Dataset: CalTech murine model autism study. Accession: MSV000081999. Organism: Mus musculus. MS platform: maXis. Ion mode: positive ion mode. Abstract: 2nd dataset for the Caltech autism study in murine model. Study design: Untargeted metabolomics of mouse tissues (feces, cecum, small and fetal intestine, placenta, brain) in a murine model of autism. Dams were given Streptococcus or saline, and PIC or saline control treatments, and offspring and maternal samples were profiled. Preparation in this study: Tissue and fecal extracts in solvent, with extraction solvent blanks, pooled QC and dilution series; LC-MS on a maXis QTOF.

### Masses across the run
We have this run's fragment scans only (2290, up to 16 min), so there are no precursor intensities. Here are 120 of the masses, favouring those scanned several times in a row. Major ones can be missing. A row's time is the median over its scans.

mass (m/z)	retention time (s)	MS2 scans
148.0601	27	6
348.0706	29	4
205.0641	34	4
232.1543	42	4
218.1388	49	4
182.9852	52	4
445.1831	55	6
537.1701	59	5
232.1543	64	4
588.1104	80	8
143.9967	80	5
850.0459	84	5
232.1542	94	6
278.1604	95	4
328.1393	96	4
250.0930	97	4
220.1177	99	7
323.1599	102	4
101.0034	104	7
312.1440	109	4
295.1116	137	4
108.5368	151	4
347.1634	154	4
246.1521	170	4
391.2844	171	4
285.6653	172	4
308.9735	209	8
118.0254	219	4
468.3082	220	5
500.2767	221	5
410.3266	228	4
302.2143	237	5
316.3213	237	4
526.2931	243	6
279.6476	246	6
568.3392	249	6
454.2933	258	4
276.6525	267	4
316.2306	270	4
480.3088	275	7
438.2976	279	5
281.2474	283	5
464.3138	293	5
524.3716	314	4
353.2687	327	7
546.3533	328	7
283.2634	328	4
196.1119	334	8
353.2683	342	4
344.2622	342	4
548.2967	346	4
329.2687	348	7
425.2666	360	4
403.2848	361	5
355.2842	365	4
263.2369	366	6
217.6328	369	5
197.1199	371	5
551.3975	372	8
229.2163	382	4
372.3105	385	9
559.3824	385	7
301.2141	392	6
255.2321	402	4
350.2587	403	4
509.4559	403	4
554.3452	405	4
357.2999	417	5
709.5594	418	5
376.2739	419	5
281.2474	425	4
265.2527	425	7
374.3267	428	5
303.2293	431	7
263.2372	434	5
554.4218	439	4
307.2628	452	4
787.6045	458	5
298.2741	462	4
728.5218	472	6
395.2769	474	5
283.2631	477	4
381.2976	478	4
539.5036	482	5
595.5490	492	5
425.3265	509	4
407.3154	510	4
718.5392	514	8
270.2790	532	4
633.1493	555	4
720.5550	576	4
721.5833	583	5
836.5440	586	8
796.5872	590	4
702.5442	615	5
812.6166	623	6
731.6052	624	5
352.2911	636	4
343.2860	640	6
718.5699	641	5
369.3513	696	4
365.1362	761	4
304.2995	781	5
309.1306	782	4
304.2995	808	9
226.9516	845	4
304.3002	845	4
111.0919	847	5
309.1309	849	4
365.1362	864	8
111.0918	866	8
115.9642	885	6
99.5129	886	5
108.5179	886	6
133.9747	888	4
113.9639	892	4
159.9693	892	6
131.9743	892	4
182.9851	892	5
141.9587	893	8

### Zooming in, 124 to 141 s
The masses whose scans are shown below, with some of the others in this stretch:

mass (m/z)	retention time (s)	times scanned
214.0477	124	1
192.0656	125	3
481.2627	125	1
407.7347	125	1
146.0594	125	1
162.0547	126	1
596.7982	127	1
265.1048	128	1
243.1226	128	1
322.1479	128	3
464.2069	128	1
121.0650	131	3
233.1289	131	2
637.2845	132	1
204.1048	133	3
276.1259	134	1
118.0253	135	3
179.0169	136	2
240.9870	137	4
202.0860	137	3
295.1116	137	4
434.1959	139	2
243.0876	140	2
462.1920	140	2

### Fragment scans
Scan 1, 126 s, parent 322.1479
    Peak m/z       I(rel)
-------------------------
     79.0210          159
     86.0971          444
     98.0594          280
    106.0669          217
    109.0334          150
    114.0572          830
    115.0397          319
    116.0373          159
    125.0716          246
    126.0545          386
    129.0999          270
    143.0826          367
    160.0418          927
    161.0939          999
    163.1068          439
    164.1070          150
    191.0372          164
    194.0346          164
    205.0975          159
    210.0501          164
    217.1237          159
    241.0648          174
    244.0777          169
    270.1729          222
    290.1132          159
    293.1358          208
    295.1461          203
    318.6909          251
Fragments with one fitting formula: 164.1070 C10H14NO+, 125.0716 C6H9N2O+, 115.0397 C5H7O3+, 86.0971 C5H12N+. Possible markers: 86.0971 (leucine or isoleucine immonium). No confident formula. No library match.

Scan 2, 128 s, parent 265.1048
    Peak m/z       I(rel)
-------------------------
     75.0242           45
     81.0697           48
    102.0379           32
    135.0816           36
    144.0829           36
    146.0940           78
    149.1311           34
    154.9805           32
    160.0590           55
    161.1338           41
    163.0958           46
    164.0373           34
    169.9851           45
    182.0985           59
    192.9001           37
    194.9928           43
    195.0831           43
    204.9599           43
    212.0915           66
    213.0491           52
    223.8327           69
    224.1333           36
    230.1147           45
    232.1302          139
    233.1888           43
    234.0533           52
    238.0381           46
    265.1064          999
Best ion formula, uncertain: C12H18NaO5+. This ion alone may not settle the call.

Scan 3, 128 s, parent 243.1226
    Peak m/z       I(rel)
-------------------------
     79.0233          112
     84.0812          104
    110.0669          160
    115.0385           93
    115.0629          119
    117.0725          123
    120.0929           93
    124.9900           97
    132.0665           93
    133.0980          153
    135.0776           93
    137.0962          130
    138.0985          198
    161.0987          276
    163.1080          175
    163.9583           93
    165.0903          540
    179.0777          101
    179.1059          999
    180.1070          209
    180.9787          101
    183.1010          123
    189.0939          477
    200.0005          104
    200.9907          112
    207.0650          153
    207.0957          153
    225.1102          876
Neutral losses: C2H4O2 to 183.1010, CH2O2 + H2O to 179.1059. Fragments with one fitting formula: 163.1080 C6H15N2O3+, 137.0962 C9H13O+, 115.0385 C5H7O3+, 84.0812 C5H10N+. No confident formula. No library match.

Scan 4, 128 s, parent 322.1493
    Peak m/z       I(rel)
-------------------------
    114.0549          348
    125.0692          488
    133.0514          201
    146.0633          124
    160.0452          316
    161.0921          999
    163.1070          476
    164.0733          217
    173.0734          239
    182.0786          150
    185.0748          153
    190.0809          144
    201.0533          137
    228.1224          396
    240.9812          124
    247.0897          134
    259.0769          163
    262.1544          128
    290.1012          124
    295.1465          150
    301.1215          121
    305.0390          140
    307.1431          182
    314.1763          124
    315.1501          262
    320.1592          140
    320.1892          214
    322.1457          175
Best ion formula, uncertain: C13H24NO8+. The call may need more than this one scan. Much of the strong signal is not assigned to this ion.

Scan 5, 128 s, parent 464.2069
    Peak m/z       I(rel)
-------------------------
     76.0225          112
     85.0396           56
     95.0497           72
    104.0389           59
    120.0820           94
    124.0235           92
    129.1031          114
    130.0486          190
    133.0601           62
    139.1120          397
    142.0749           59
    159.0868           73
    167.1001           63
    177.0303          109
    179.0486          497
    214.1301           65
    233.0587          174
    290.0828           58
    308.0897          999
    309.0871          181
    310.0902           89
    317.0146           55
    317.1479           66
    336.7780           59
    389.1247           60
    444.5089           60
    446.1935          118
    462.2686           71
Best ion formula, uncertain: C19H34N3O8S+. Confidence 0.82. Class: Carboxylic acids and derivatives.
Assigned peaks: m/z 76.0225 C2H6NS+; m/z 85.0396 C3H5N2O+; m/z 95.0497 C6H7O+; m/z 124.0235 C2H6NO5+; m/z 129.1031 C6H13N2O+; m/z 133.0601 C4H9N2O3+; m/z 139.1120 C9H15O+; m/z 177.0303 C8H5N2O3+

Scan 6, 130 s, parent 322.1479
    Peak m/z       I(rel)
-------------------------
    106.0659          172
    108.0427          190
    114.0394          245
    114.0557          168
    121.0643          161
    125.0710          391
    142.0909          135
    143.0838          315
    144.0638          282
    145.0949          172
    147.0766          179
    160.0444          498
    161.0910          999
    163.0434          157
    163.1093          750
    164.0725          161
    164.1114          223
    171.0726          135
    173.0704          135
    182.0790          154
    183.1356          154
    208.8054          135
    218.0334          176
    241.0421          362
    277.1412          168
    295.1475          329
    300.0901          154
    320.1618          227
Fragments with one fitting formula: 147.0766 C5H11N2O3+, 125.0710 C6H9N2O+, 114.0557 C5H8NO2+, 106.0659 C7H8N+. No confident formula. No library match.

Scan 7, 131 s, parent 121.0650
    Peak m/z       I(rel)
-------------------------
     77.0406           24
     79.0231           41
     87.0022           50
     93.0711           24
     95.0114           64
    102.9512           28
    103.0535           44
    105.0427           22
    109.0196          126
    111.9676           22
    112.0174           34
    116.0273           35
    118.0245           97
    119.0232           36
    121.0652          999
Best ion formula, uncertain: C8H9O+. A better scan would help confirm this.

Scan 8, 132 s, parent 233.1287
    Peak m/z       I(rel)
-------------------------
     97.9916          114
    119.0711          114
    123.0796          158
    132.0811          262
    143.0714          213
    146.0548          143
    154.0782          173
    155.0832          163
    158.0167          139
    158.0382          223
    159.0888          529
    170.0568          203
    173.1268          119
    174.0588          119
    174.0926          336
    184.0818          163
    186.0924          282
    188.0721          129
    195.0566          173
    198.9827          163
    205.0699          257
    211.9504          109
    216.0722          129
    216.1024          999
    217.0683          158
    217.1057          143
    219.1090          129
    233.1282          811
Tentatively Tryptophan ethyl ester, CCOC(=O)C(N)Cc1c[nH]c2ccccc12 or a related isomer (C13H16N2O2, [M+H]+).

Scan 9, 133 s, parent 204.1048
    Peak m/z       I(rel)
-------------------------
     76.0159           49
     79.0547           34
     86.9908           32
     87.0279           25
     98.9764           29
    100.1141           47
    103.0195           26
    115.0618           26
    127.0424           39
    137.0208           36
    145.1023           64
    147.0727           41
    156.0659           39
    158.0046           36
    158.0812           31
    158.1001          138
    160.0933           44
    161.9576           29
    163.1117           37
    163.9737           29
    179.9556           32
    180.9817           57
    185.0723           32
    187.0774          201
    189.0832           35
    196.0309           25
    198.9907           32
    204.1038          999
Neutral losses: CH2O2 to 158.1001. No confident formula. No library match.

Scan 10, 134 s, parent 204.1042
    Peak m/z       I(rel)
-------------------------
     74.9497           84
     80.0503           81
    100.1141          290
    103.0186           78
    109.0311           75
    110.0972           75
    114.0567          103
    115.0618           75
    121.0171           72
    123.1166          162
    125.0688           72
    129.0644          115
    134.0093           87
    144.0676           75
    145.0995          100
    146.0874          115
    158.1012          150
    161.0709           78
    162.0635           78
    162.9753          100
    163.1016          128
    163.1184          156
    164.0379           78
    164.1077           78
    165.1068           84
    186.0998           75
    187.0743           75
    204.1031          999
Fragments with one fitting formula: 164.1077 C10H14NO+, 123.1166 C9H15+, 110.0972 C7H12N+, 80.0503 C5H6N+. No confident formula. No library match.

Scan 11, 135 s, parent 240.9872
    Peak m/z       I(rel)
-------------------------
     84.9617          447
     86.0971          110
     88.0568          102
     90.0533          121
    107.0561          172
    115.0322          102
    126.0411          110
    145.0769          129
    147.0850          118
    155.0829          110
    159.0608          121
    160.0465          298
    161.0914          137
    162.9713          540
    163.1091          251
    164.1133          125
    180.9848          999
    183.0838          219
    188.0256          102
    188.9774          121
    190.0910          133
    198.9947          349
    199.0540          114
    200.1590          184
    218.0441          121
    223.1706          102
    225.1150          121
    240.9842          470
No confident formula. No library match.

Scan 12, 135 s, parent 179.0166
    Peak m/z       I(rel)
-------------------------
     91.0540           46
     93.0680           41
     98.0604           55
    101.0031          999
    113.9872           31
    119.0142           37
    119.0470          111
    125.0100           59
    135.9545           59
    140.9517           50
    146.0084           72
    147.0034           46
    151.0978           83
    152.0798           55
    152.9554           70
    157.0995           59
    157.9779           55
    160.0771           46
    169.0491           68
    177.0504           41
Best ion formula, uncertain: C4H12NaO2S2+. A better scan would help confirm this. Confidence 0.80.
Assigned peaks: m/z 101.0031 C2H6NaOS+ (C2H6OS lost); m/z 125.0100 C3H9OS2+ (CH3NaO lost)

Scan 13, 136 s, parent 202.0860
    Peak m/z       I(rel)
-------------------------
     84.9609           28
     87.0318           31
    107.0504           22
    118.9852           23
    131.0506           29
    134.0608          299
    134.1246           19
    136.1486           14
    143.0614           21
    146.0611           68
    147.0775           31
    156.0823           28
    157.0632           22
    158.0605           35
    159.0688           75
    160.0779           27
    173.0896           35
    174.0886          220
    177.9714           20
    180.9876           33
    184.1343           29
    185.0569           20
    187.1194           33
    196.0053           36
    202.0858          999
Best ion formula, uncertain: C12H12NO2+. Confidence 0.84.
Assigned peaks: m/z 134.0608 C8H8NO+ (C4H4O lost); m/z 146.0611 C9H8NO+ (C3H4O lost); m/z 158.0605 C10H8NO+ (C2H4O lost); m/z 159.0688 C10H9NO+•; m/z 202.0858 C12H12NO2+ precursor

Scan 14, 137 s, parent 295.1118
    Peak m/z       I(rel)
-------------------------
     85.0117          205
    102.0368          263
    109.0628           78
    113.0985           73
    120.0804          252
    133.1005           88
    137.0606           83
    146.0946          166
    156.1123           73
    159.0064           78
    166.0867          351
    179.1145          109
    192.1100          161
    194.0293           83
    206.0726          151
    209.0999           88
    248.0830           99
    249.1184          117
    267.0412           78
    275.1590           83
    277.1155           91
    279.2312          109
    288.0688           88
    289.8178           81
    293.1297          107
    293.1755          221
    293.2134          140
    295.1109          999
Best ion formula, uncertain: C14H19N2O3S+. A better scan would help confirm this.

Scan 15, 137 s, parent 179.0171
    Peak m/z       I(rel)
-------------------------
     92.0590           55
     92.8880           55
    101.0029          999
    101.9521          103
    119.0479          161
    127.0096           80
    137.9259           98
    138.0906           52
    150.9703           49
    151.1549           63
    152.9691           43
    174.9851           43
Best ion formula, uncertain: C4H12NaO2S2+. A better scan would help confirm this. Confidence 0.72.
Assigned peaks: m/z 101.0029 C2H6NaOS+ (C2H6OS lost)

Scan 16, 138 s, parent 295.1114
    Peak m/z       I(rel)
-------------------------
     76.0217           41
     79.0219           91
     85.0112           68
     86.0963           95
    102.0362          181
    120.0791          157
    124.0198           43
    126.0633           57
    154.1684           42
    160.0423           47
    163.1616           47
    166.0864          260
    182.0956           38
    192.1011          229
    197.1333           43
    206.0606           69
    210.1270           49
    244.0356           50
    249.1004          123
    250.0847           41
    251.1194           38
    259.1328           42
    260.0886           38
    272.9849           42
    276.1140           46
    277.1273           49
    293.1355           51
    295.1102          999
Best ion formula, uncertain: C14H19N2O3S+. A better scan would help confirm this.

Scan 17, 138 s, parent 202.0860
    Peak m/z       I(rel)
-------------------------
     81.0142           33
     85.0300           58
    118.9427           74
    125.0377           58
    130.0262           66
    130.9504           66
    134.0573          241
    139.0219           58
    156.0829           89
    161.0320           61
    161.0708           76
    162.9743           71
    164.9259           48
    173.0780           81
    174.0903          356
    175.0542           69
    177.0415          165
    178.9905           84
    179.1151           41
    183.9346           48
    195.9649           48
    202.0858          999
Best ion formula, uncertain: C12H12NO2+. A better scan would help confirm this.

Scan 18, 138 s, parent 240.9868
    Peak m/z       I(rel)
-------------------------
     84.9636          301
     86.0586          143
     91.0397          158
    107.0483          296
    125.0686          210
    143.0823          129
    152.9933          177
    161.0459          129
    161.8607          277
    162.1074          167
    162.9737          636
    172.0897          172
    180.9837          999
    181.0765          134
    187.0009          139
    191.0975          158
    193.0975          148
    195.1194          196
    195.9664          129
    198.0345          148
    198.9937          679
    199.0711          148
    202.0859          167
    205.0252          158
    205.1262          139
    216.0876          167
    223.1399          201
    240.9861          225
Neutral losses: CH3NO to 195.9664. No confident formula. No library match.

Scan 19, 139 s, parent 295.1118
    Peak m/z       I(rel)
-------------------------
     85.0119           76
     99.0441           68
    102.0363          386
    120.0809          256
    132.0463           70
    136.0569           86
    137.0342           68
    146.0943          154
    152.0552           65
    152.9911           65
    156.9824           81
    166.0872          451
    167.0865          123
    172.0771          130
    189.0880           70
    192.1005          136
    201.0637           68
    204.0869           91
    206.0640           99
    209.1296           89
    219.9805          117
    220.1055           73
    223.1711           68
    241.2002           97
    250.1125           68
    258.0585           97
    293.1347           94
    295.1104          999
Composition C14H19N2O3S+; not identified further. A better scan would help confirm this.

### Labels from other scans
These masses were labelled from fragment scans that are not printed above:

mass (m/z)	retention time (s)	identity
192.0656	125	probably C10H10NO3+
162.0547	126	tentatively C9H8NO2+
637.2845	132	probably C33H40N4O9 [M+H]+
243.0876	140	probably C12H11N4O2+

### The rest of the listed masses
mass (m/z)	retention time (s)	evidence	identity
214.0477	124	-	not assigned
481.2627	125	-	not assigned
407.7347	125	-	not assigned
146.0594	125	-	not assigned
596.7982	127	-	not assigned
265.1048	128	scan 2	tentatively C12H18NaO5+
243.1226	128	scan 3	not assigned
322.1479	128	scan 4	tentatively C13H24NO8+ (the spectrum may be mixed)
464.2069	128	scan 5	tentatively C19H34N3O8S+
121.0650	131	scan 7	tentatively C8H9O+
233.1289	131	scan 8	tentatively Tryptophan ethyl ester or an isomer, C13H16N2O2 [M+H]+
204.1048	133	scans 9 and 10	not assigned
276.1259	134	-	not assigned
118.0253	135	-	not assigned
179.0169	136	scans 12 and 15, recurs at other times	tentatively C4H12NaO2S2+ (perhaps background, or a peak's tail)
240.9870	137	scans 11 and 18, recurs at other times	not assigned (perhaps background, or a peak's tail)
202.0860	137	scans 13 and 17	tentatively C12H12NO2+
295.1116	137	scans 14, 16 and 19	tentatively C14H19N2O3S+
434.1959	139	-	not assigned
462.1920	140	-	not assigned